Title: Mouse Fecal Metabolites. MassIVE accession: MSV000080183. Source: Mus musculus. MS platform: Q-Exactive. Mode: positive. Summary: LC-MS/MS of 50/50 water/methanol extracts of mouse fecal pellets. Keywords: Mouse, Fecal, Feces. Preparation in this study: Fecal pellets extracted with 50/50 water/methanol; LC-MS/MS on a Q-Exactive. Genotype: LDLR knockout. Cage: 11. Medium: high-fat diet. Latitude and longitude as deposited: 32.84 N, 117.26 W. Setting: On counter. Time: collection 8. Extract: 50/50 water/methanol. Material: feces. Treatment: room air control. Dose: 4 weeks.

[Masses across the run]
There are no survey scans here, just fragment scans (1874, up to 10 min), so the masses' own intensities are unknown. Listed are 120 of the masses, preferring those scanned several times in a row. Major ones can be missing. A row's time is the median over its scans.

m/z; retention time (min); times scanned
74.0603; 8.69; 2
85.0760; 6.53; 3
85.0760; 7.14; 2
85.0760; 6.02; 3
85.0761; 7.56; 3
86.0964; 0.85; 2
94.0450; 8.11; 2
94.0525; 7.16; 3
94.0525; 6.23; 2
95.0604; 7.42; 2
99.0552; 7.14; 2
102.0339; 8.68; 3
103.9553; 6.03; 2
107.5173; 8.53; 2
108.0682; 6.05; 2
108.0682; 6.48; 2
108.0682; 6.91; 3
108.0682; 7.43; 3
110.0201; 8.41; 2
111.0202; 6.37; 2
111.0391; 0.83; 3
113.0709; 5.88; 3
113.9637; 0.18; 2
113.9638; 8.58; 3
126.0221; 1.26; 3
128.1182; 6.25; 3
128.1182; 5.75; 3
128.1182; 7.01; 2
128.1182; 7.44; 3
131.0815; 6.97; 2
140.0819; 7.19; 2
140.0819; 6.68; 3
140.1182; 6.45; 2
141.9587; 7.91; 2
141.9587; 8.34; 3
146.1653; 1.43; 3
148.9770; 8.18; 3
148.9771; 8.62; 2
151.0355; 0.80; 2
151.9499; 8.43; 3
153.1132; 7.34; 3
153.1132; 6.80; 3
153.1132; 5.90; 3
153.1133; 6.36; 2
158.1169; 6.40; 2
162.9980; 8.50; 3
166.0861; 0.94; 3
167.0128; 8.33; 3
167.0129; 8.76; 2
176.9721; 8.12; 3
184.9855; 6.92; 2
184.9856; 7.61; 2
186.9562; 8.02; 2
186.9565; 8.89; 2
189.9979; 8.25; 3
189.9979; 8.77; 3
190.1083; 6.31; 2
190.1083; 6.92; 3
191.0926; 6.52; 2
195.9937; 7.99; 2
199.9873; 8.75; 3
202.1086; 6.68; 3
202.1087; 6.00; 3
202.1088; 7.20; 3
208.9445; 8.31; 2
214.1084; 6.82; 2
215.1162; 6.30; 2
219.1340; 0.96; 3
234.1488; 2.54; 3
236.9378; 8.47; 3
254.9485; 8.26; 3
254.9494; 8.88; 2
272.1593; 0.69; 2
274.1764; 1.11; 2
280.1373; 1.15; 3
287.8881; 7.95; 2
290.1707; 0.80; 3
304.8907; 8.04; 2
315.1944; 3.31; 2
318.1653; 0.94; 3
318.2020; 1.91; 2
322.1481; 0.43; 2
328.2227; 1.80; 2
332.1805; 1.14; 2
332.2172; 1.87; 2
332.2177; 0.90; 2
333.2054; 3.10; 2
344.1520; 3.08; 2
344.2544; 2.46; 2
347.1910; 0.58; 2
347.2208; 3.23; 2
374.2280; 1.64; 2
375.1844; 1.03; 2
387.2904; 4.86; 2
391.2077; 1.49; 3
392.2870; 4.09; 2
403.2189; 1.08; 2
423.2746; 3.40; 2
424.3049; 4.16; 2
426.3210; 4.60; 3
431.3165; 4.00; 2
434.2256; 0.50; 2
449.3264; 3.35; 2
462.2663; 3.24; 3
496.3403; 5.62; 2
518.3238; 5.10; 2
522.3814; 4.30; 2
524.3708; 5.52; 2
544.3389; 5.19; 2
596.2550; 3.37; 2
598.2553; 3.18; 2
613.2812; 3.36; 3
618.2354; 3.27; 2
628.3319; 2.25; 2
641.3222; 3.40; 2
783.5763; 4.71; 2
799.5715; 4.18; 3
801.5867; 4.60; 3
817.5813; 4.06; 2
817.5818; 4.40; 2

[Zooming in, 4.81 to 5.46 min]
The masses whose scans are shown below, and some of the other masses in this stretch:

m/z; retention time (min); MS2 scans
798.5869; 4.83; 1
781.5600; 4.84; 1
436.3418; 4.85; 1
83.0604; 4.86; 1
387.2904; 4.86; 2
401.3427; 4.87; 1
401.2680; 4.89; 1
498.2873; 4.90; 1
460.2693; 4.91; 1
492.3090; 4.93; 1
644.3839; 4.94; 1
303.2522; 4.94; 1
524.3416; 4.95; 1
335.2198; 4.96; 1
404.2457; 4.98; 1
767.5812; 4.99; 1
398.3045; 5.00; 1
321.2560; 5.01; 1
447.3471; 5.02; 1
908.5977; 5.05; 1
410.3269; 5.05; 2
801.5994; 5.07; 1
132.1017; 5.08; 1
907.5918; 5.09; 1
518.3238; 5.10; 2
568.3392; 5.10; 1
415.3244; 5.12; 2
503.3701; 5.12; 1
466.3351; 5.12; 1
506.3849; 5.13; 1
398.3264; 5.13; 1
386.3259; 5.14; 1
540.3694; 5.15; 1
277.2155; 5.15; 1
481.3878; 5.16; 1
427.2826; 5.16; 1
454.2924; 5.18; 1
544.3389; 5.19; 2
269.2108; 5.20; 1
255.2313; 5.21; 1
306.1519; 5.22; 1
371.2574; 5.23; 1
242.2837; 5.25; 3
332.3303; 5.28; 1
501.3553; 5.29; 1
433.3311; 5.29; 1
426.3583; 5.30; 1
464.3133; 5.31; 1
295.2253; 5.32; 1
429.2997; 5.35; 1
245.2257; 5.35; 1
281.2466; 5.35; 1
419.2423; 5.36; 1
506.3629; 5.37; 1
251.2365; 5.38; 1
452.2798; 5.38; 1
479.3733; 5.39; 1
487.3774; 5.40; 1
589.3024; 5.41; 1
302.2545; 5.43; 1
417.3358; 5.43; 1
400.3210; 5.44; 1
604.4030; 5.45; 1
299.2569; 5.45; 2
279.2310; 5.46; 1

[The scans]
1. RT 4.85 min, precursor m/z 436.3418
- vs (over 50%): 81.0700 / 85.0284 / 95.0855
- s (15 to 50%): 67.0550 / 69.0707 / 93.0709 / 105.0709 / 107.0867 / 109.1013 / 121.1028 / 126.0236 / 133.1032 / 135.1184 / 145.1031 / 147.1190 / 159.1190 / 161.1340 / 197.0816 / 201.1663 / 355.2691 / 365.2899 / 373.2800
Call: Ion formula C26H46NO4+; adduct and structure open. A better scan would help confirm this. (p = 0.91).
Fragment ions:
  67.0550 C5H7+
  69.0707 C5H9+
  81.0700 C6H9+
  85.0284 C4H5O2+
  93.0709 C7H9+
  95.0855 C7H11+
  105.0709 C8H9+
  107.0867 C8H11+
  109.1013 C8H13+
  197.0816 C10H13O4+

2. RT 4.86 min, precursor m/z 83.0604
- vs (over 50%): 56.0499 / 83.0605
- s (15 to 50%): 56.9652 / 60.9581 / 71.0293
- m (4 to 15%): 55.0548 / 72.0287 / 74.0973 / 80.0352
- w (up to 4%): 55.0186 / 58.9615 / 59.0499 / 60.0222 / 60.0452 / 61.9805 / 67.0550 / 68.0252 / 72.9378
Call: Ion formula C4H7N2+; adduct and structure open. A better scan would help confirm this.

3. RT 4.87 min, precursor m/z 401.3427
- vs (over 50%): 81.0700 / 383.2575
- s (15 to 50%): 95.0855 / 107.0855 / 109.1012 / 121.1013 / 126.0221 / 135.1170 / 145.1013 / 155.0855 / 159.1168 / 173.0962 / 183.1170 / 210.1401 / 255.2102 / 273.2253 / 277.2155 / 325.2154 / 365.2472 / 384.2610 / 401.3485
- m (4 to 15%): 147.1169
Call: Tentative composition C27H45O2+. (p = 0.66).
Fragment ions:
  81.0700 C6H9+
  95.0855 C7H11+
  107.0855 C8H11+
  109.1012 C8H13+
  121.1013 C9H13+
  135.1170 C10H15+
  145.1013 C11H13+
  147.1169 C11H15+
  155.0855 C12H11+
  159.1168 C12H15+
  173.0962 C12H13O+
  183.1170 C14H15+
  255.2102 C19H27+
  277.2155 C18H29O2+
Candidates for C27H44O2 [M+H]+, with the chance of each:
  alfacalcidol, C=C1C(=CC=C2CCCC3(C)C2CCC3C(C)CCCC(C)C)CC(O)CC1O, p=27%
  C=CCC(O)CCC(C)C1CCC2C3CC=C4CC(O)CCC4(C)C3CCC12C, p=4%
  CC(C)=CCC(O)C(C)C1CCC2C3CC=C4CC(O)CCC4(C)C3CCC12C, p=4%
  CC(C(O)CCC1CC1)C1CCC2C3CC=C4CC(O)CCC4(C)C3CCC12C, p=3%
  none of these, p=62%

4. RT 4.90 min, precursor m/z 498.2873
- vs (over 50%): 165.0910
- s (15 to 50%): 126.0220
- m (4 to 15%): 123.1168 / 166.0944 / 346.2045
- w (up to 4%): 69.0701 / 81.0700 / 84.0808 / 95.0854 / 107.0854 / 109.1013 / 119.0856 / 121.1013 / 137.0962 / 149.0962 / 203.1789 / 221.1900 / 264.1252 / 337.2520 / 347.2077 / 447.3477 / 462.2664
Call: C26H44NO6S+; most likely C26H43NO6S as [M+H]+. No structure assigned. (p = 0.83).
Fragment ions:
  123.1168 C9H15+
  126.0220 C2H8NO3S+
  165.0910 C10H13O2+
  346.2045 C17H32NO4S+
Candidates for C26H43NO6S [M+H]+, with the chance of each:
  Cc1c(C)c2c(c(C)c1O)CCC(C)(CCCC(C)CCCC(C)C(=O)NCCS(=O)(=O)O)O2 (in silico), p=16%
  none of these, p=84%

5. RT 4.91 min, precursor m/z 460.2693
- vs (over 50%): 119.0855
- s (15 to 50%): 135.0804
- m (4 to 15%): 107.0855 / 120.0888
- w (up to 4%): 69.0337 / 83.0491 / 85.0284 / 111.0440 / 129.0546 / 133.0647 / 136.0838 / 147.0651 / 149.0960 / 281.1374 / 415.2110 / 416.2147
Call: Fragments with one fitting formula: 119.0855 C9H11+. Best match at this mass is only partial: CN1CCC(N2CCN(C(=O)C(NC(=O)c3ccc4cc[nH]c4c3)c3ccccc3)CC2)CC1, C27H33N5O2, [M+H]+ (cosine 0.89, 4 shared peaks).

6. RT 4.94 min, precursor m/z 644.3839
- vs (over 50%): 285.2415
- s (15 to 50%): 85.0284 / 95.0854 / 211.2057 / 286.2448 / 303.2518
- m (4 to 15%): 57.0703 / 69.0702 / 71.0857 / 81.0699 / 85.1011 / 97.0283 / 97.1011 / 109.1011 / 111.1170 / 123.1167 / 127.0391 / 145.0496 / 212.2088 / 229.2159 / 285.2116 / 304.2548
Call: Tentative composition C29H58NO14+.
Fragment ions:
  57.0703 C4H9+
  69.0702 C5H9+
  71.0857 C5H11+
  81.0699 C6H9+
  85.0284 C4H5O2+
  85.1011 C6H13+
  95.0854 C7H11+
  97.0283 C5H5O2+
  97.1011 C7H13+
  109.1011 C8H13+
  111.1170 C8H15+
  123.1167 C9H15+
  127.0391 C6H7O3+
  145.0496 C6H9O4+
  211.2057 C14H27O+
  229.2159 C14H29O2+
  285.2415 C17H33O3+
  303.2518 C17H35O4+

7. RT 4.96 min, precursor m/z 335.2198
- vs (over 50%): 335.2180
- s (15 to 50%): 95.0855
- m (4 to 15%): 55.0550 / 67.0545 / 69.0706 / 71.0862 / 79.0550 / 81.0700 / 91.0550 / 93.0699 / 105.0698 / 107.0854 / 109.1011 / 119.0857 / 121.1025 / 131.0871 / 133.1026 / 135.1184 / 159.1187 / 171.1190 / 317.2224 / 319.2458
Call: C18H32NaO4+; most likely C18H32O4 as [M+Na]+. No structure assigned. (p = 0.71).
Fragment ions:
  55.0550 C4H7+
  67.0545 C5H7+
  69.0706 C5H9+
  71.0862 C5H11+
  79.0550 C6H7+
  81.0700 C6H9+
  91.0550 C7H7+
  93.0699 C7H9+
  95.0855 C7H11+
  105.0698 C8H9+
  107.0854 C8H11+
  109.1011 C8H13+
  119.0857 C9H11+
  121.1025 C9H13+
  335.2180 C18H32NaO4+ precursor

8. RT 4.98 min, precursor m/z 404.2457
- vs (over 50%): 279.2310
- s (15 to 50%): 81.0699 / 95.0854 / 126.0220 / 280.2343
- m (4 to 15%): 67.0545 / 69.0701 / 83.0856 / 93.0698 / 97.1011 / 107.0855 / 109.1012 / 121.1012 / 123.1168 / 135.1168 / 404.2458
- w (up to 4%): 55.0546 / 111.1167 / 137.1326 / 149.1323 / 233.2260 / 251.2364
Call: Tentatively the lipid FA 18:2;O amide of taurine (C20H37NO5S, [M+H]+). (p = 0.68).
Fragment ions:
  67.0545 C5H7+
  69.0701 C5H9+
  81.0699 C6H9+
  83.0856 C6H11+
  93.0698 C7H9+
  95.0854 C7H11+
  97.1011 C7H13+
  107.0855 C8H11+
  109.1012 C8H13+
  121.1012 C9H13+
  123.1168 C9H15+
  126.0220 C2H8NO3S+
  135.1168 C10H15+
  279.2310 C18H31O2+
  404.2458 C20H38NO5S+ precursor

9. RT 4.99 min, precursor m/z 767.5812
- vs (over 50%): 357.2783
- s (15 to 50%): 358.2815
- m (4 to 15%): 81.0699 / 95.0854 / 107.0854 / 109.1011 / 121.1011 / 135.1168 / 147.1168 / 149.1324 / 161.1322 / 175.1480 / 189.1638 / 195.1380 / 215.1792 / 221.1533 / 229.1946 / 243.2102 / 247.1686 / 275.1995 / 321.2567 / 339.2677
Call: Tentatively CC(CCC(=O)OC1CCC2(C)C(CCC3C2CC(O)C2(C)C(C(C)CCC(=O)O)CCC32)C1)C1CCC2C3CCC4CC(O)CCC4(C)C3CC(O)C12C or a related isomer (C48H78O7, [M+H]+). (p = 0.51).
Fragment ions:
  81.0699 C6H9+
  95.0854 C7H11+
  107.0854 C8H11+
  109.1011 C8H13+
  121.1011 C9H13+
  135.1168 C10H15+
  147.1168 C11H15+
  149.1324 C11H17+
  161.1322 C12H17+
  175.1480 C13H19+
  189.1638 C14H21+
  195.1380 C12H19O2+
  215.1792 C16H23+
  221.1533 C14H21O2+
  229.1946 C17H25+
  243.2102 C18H27+
  247.1686 C16H23O2+
  275.1995 C18H27O2+
  321.2567 C24H33+
  339.2677 C24H35O+
  357.2783 C24H37O2+

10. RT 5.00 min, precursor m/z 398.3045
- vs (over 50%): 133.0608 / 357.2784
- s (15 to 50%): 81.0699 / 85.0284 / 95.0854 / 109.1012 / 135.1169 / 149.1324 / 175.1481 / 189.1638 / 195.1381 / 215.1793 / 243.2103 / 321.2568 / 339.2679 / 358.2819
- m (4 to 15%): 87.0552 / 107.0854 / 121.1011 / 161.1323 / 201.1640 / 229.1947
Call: Tentative composition C26H40NO2+. (p = 0.65).
Fragment ions:
  81.0699 C6H9+
  85.0284 C4H5O2+
  95.0854 C7H11+
  107.0854 C8H11+
  109.1012 C8H13+
  121.1011 C9H13+
  135.1169 C10H15+
  149.1324 C11H17+
  161.1323 C12H17+
  175.1481 C13H19+
  189.1638 C14H21+
  195.1381 C12H19O2+
  201.1640 C15H21+
  215.1793 C16H23+
  229.1947 C17H25+
  243.2103 C18H27+
  321.2568 C24H33+ (loss of C2H7NO2)
  339.2679 C24H35O+ (loss of C2H5NO)
  357.2784 C24H37O2+ (loss of C2H3N)
Candidates for C26H43NO4 [M+H-2H2O]+, with the chance of each:
  CC(=O)NC1CC2CC(O)CCC2(C)C2CCC3(C)C(C(C)CCC(=O)O)CCC3C12, p=10%
  CC(=O)NC1CCC2(C)C(C1)CC(O)C1C2CCC2(C)C(C(C)CCC(=O)O)CCC12 (in silico), p=7%
  none of these, p=83%

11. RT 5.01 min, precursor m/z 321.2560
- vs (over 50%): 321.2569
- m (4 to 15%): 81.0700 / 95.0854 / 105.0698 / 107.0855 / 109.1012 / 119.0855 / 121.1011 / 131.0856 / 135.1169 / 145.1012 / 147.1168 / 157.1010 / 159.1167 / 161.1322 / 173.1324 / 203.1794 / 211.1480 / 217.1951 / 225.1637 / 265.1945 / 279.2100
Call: Tentative composition C24H33+. (p = 0.56).
Fragment ions:
  81.0700 C6H9+
  95.0854 C7H11+
  105.0698 C8H9+
  107.0855 C8H11+
  109.1012 C8H13+
  119.0855 C9H11+
  121.1011 C9H13+
  131.0856 C10H11+
  135.1169 C10H15+
  145.1012 C11H13+
  147.1168 C11H15+
  157.1010 C12H13+
  159.1167 C12H15+
  161.1322 C12H17+
  173.1324 C13H17+
  203.1794 C15H23+
  211.1480 C16H19+
  217.1951 C16H25+
  225.1637 C17H21+ (loss of C7H12)
  265.1945 C20H25+ (loss of C4H8)
  279.2100 C21H27+ (loss of C3H6)
  321.2569 C24H33+ precursor

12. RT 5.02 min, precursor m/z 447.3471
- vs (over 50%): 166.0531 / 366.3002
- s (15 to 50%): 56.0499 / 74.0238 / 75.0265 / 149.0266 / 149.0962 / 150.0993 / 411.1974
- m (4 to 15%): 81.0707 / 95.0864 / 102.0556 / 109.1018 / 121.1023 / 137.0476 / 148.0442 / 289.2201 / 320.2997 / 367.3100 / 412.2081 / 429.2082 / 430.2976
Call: Ion formula C28H47O4+; adduct and structure open. A better scan would help confirm this. Some main peaks are unassigned, so the spectrum may be mixed.

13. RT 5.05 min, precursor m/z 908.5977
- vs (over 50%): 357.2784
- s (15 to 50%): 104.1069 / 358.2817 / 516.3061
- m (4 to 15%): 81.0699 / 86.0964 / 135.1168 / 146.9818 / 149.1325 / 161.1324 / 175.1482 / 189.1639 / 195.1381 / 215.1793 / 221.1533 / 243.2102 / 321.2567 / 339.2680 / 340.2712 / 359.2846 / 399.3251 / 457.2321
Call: Tentative composition C52H82N3O10+. This ion alone may not settle the call. (p = 0.61).
Fragment ions:
  81.0699 C6H9+
  86.0964 C5H12N+
  104.1069 C5H14NO+
  135.1168 C10H15+
  149.1325 C11H17+
  161.1324 C12H17+
  175.1482 C13H19+
  189.1639 C14H21+
  195.1381 C12H19O2+
  215.1793 C16H23+
  221.1533 C14H21O2+
  243.2102 C18H27+
  321.2567 C24H33+
  339.2680 C24H35O+
  357.2784 C24H37O2+
  399.3251 C27H43O2+
  457.2321 C25H33N2O6+
  516.3061 C28H42N3O6+

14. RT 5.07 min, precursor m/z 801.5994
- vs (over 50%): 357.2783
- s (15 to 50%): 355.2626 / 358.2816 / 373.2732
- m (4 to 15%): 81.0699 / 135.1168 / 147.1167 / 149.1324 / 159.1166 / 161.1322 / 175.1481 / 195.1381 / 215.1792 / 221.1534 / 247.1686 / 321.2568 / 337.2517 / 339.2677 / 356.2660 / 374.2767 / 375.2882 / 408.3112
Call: Fragments with one fitting formula: 161.1322 C12H17+, 147.1167 C11H15+, 135.1168 C10H15+.

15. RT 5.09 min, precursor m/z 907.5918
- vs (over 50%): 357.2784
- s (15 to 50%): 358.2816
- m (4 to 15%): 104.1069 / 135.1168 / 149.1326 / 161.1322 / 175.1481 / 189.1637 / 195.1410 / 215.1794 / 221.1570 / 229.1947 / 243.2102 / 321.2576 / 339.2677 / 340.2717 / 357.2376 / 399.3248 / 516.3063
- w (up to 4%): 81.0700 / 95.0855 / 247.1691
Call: Fragments with one fitting formula: 149.1326 C11H17+, 135.1168 C10H15+, 104.1069 C5H14NO+.

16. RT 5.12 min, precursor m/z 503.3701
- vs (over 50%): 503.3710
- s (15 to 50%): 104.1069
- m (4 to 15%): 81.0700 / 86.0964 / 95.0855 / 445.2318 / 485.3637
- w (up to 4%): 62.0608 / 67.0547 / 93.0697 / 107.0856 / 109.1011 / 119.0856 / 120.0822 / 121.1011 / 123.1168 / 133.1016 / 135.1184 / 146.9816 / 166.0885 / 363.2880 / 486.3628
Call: Fragments with one fitting formula: 133.1016 C10H13+, 123.1168 C9H15+, 121.1011 C9H13+, 119.0856 C9H11+, 109.1011 C8H13+, 107.0856 C8H11+, 104.1069 C5H14NO+, 95.0855 C7H11+, 93.0697 C7H9+, 86.0964 C5H12N+, 81.0700 C6H9+, 67.0547 C5H7+, 62.0608 C2H8NO+. Often a marker: 104.1069 (choline); isomers are possible.

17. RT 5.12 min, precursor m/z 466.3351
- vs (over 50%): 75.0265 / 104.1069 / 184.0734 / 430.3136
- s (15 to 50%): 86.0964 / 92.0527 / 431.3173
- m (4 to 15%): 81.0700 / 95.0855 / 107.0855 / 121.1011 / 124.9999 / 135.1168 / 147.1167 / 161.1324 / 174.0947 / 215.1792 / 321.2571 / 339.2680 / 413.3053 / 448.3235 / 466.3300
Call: Mass differences fit 2 H2O to 430.3136. Candidate ion formulas, none certain: C27H48NO3S+, score 0.72. If right, neutral C27H47NO3S, [M+H]+. Assuming C27H48NO3S+: assigned product ions: 448.3235 C27H46NO2S+, 430.3136 C27H44NOS+, 413.3053 C24H45O3S+, 339.2680 C24H35O+, 321.2571 C24H33+, 215.1792 C16H23+, 174.0947 C8H16NOS+, 161.1324 C12H17+, 147.1167 C11H15+, 135.1168 C10H15+, 121.1011 C9H13+, 107.0855 C8H11+, 104.1069 C5H14NO+, 95.0855 C7H11+, 92.0527 C3H10NS+, 86.0964 C5H12N+, 81.0700 C6H9+, 75.0265 C3H7S+. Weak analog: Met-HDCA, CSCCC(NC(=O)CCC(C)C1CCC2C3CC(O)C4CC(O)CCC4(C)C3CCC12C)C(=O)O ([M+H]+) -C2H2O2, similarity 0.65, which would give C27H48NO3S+.

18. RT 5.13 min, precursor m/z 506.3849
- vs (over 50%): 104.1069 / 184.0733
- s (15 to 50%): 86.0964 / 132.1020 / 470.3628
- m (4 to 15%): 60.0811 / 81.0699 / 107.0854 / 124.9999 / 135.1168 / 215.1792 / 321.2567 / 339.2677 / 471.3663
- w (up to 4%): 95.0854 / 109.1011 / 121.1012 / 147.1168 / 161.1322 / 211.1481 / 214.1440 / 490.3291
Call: Mass differences fit 2 H2O to 470.3628. Fragments with one fitting formula: 104.1069 C5H14NO+, 86.0964 C5H12N+. Often a marker: 104.1069 (choline); isomers are possible.

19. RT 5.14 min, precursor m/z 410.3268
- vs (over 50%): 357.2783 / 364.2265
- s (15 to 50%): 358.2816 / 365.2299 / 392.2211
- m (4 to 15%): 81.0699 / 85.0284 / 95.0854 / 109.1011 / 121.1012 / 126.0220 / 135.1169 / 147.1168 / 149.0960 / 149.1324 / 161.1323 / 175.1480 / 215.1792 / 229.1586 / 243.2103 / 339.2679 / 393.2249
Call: Tentatively ChenoDeoxyCholic acid, CC(CCC(=O)O)C1CCC2C3C(O)CC4CC(O)CCC4(C)C3CCC12C or a related isomer (C24H40O4, [M+NH4]+). Some main peaks are unassigned, so the spectrum may be mixed.

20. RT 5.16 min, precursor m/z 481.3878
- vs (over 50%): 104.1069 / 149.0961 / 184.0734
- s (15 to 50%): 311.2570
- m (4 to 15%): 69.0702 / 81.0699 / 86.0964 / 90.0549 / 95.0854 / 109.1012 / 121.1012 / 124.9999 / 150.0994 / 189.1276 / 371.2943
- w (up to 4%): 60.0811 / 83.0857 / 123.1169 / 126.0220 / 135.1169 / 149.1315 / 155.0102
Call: Fragments with one fitting formula: 109.1012 C8H13+, 104.1069 C5H14NO+, 95.0854 C7H11+, 86.0964 C5H12N+, 81.0699 C6H9+. Often a marker: 104.1069 (choline); isomers are possible.

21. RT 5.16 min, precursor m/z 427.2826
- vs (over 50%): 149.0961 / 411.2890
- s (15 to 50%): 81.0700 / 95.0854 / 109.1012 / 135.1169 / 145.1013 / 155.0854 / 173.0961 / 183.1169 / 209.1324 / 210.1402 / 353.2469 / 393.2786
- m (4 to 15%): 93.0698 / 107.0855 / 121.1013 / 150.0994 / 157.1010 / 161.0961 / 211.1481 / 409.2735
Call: Tentative composition C27H39O4+. A better scan would help confirm this. (p = 0.70).
Fragment ions:
  81.0700 C6H9+
  93.0698 C7H9+
  95.0854 C7H11+
  107.0855 C8H11+
  109.1012 C8H13+
  121.1013 C9H13+
  135.1169 C10H15+
  145.1013 C11H13+
  149.0961 C10H13O+
  155.0854 C12H11+
  157.1010 C12H13+
  161.0961 C11H13O+
  173.0961 C12H13O+
  183.1169 C14H15+
  209.1324 C16H17+
  211.1481 C16H19+
  353.2469 C24H33O2+ (loss of C3H6O2)
  409.2735 C27H37O3+ (loss of H2O)

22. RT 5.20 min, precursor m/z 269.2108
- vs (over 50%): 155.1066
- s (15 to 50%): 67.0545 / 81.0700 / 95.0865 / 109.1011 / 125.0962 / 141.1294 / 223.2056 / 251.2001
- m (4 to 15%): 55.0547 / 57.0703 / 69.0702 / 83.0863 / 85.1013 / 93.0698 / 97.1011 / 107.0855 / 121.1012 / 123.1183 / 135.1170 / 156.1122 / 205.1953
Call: Tentatively the lipid FA 16:2;O (C16H28O3, [M+H]+). (p = 0.55).
Fragment ions:
  55.0547 C4H7+
  57.0703 C4H9+
  67.0545 C5H7+
  69.0702 C5H9+
  81.0700 C6H9+
  83.0863 C6H11+
  85.1013 C6H13+
  93.0698 C7H9+
  95.0865 C7H11+
  97.1011 C7H13+
  107.0855 C8H11+
  109.1011 C8H13+
  121.1012 C9H13+
  125.0962 C8H13O+
  135.1170 C10H15+
  155.1066 C9H15O2+
  205.1953 C15H25+ (loss of CH2O2 + H2O)
  223.2056 C15H27O+ (loss of CH2O2)
  251.2001 C16H27O2+ (loss of H2O)

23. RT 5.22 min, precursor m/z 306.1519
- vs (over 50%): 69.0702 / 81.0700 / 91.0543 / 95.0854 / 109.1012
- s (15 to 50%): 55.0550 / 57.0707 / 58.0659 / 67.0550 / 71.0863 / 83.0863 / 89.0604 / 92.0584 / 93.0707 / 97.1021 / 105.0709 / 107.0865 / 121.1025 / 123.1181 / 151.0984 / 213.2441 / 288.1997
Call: Fragments with one fitting formula: 123.1181 C9H15+, 121.1025 C9H13+, 109.1012 C8H13+, 107.0865 C8H11+, 105.0709 C8H9+, 97.1021 C7H13+, 95.0854 C7H11+, 93.0707 C7H9+, 91.0543 C7H7+, 89.0604 C4H9O2+, 83.0863 C6H11+, 81.0700 C6H9+, 71.0863 C5H11+, 69.0702 C5H9+, 67.0550 C5H7+, 58.0659 C3H8N+, 57.0707 C4H9+, 55.0550 C4H7+. Often a marker: 91.0543 (benzyl or tropylium), 89.0604 (polyethylene glycol unit); isomers are possible. Candidate ion formulas, none certain: C17H24NO2S+, score 0.34; C13H24NO7+, score 0.14.

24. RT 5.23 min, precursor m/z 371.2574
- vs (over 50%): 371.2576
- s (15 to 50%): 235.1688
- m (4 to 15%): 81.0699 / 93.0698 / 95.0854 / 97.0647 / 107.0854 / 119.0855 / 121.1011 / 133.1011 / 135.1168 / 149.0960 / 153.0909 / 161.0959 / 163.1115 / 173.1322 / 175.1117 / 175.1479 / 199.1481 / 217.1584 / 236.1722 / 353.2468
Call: [M+H]+ of C24H34O3, probably 3-oxochola-4,6-dien-24-oate, CC(CCC(=O)O)C1CCC2C3C=CC4=CC(=O)CCC4(C)C3CCC12C. (p = 0.86).
Fragment ions:
  81.0699 C6H9+
  93.0698 C7H9+
  95.0854 C7H11+
  97.0647 C6H9O+
  107.0854 C8H11+
  119.0855 C9H11+
  121.1011 C9H13+
  133.1011 C10H13+
  135.1168 C10H15+
  149.0960 C10H13O+
  153.0909 C9H13O2+
  161.0959 C11H13O+
  163.1115 C11H15O+
  173.1322 C13H17+
  175.1117 C12H15O+
  175.1479 C13H19+
  199.1481 C15H19+
  217.1584 C15H21O+
  235.1688 C15H23O2+
  353.2468 C24H33O2+ (loss of H2O)
  371.2576 C24H35O3+ precursor
Candidates for C24H34O3 [M+H]+, with the chance of each:
  3-oxochola-4,6-dien-24-oate, CC(CCC(=O)O)C1CCC2C3C=CC4=CC(=O)CCC4(C)C3CCC12C, p=86%
  C=CCC1CC2=CC(=O)CCC2(C)C2CCC3(C)C(CC(=O)O)CCC3C12, p=3%
  none of these, p=11%

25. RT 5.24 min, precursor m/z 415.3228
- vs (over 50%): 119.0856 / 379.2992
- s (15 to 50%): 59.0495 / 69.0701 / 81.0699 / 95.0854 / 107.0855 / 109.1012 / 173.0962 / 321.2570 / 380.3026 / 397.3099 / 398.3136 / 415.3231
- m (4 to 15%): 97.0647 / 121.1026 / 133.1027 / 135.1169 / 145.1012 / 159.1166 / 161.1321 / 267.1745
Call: Tentative composition C27H43O3+. (p = 0.89).
Fragment ions:
  59.0495 C3H7O+
  69.0701 C5H9+
  81.0699 C6H9+
  95.0854 C7H11+
  97.0647 C6H9O+
  107.0855 C8H11+
  109.1012 C8H13+
  119.0856 C9H11+
  135.1169 C10H15+
  145.1012 C11H13+
  159.1166 C12H15+
  161.1321 C12H17+
  173.0962 C12H13O+
  321.2570 C24H33+
  379.2992 C27H39O+ (loss of 2 H2O)
  397.3099 C27H41O2+ (loss of H2O)
  415.3231 C27H43O3+ precursor
Candidates for C27H42O3 [M+H]+, with the chance of each:
  CC(C=CCC(C)(C)O)C1CCC2C3=CC=C4CC(O)CC(O)C4(C)C3CCC21C, p=7%
  CC(C=CCC(C)(C)O)C1CCC2C3C(=O)C=C4CC(O)CCC4(C)C3CCC12C, p=4%
  CC1=C(C=CC2=CCCC3(C)C2CCC3C(C)CCCC(C)(C)O)CC(O)CC1=O, p=4%
  none of these, p=85%

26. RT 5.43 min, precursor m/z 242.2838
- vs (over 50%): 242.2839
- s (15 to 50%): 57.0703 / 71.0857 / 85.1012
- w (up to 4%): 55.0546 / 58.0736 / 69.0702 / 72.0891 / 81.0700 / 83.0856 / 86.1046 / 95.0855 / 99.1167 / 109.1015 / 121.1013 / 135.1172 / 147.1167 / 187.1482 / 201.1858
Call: Ion formula C16H36N+; adduct and structure open. (p = 1.00).
Fragment ions:
  57.0703 C4H9+
  71.0857 C5H11+
  85.1012 C6H13+
  242.2839 C16H36N+ precursor

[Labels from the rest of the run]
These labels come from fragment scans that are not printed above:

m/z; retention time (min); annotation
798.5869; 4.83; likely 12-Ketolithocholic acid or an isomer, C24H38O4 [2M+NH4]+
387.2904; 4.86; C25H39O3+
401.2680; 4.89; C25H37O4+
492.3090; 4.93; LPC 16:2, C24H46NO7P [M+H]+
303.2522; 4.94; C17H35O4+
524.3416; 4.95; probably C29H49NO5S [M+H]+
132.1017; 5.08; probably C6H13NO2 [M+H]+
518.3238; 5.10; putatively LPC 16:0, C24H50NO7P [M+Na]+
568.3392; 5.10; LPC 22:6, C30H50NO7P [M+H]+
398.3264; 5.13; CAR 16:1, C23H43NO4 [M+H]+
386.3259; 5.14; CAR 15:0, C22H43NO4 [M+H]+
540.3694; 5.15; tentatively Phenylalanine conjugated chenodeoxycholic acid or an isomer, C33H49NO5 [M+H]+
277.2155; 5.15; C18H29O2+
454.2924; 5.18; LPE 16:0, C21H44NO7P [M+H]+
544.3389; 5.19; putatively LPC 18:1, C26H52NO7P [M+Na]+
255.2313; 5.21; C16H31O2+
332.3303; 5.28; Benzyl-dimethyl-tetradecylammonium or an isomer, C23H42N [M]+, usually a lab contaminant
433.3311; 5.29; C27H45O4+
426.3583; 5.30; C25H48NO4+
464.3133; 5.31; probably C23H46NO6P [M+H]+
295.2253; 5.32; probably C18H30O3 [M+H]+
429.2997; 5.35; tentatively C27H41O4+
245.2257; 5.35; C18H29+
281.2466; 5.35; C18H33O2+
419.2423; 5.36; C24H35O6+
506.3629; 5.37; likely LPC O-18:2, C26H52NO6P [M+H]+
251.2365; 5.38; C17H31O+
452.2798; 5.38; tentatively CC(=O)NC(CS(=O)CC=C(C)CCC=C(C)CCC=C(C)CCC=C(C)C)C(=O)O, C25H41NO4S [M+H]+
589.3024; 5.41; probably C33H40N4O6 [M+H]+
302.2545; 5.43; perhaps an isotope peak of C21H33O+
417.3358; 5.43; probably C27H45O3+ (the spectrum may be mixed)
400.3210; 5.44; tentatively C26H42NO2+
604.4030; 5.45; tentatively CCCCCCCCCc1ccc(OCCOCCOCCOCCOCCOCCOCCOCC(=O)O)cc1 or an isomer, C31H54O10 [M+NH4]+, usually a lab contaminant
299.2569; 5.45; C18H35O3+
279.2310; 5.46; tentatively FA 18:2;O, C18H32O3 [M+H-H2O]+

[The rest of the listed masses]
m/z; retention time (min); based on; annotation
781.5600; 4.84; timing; probably [2M+H]+ of the molecule that gives 798.5869 (likely 12-Ketolithocholic acid or an isomer)
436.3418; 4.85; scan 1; probably C26H46NO4+
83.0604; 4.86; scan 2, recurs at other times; probably C4H7N2+ (perhaps background, or a peak's tail)
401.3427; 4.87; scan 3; tentatively C27H45O2+
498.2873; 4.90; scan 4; probably C26H43NO6S [M+H]+
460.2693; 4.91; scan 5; no label
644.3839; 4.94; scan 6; tentatively C29H58NO14+
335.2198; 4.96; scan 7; probably C18H32O4 [M+Na]+
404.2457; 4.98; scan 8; tentatively FA 18:2;O amide of taurine, C20H37NO5S [M+H]+
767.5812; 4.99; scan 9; tentatively CC(CCC(=O)OC1CCC2(C)C(CCC3C2CC(O)C2(C)C(C(C)CCC(=O)O)CCC32)C1)C1CCC2C3CCC4CC(O)CCC4(C)C3CC(O)C12C or an isomer, C48H78O7 [M+H]+
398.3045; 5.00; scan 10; tentatively C26H40NO2+
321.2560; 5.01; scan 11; tentatively C24H33+
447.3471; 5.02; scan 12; probably C28H47O4+ (the spectrum may be mixed)
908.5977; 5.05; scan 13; tentatively C52H82N3O10+
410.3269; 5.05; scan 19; tentatively ChenoDeoxyCholic acid or an isomer, C24H40O4 [M+NH4]+ (the spectrum may be mixed)
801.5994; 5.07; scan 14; no label
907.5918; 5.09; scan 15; no label
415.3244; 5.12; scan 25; tentatively C27H43O3+
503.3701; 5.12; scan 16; no label
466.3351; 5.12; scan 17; no label
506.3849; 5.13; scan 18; no label
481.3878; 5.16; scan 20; no label
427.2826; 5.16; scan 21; tentatively C27H39O4+
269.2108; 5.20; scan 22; tentatively FA 16:2;O, C16H28O3 [M+H]+
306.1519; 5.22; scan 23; no label
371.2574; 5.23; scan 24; likely 3-oxochola-4,6-dien-24-oate, C24H34O3 [M+H]+
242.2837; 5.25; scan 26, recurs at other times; C16H36N+ (perhaps background, or a peak's tail)
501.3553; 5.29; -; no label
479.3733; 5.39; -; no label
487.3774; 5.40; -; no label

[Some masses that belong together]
- At 4.83 min, 2 masses probably come from one molecule, likely 12-Ketolithocholic acid or an isomer (C24H38O4): 798.5869 [2M+NH4]+ and 781.5600 [2M+H]+.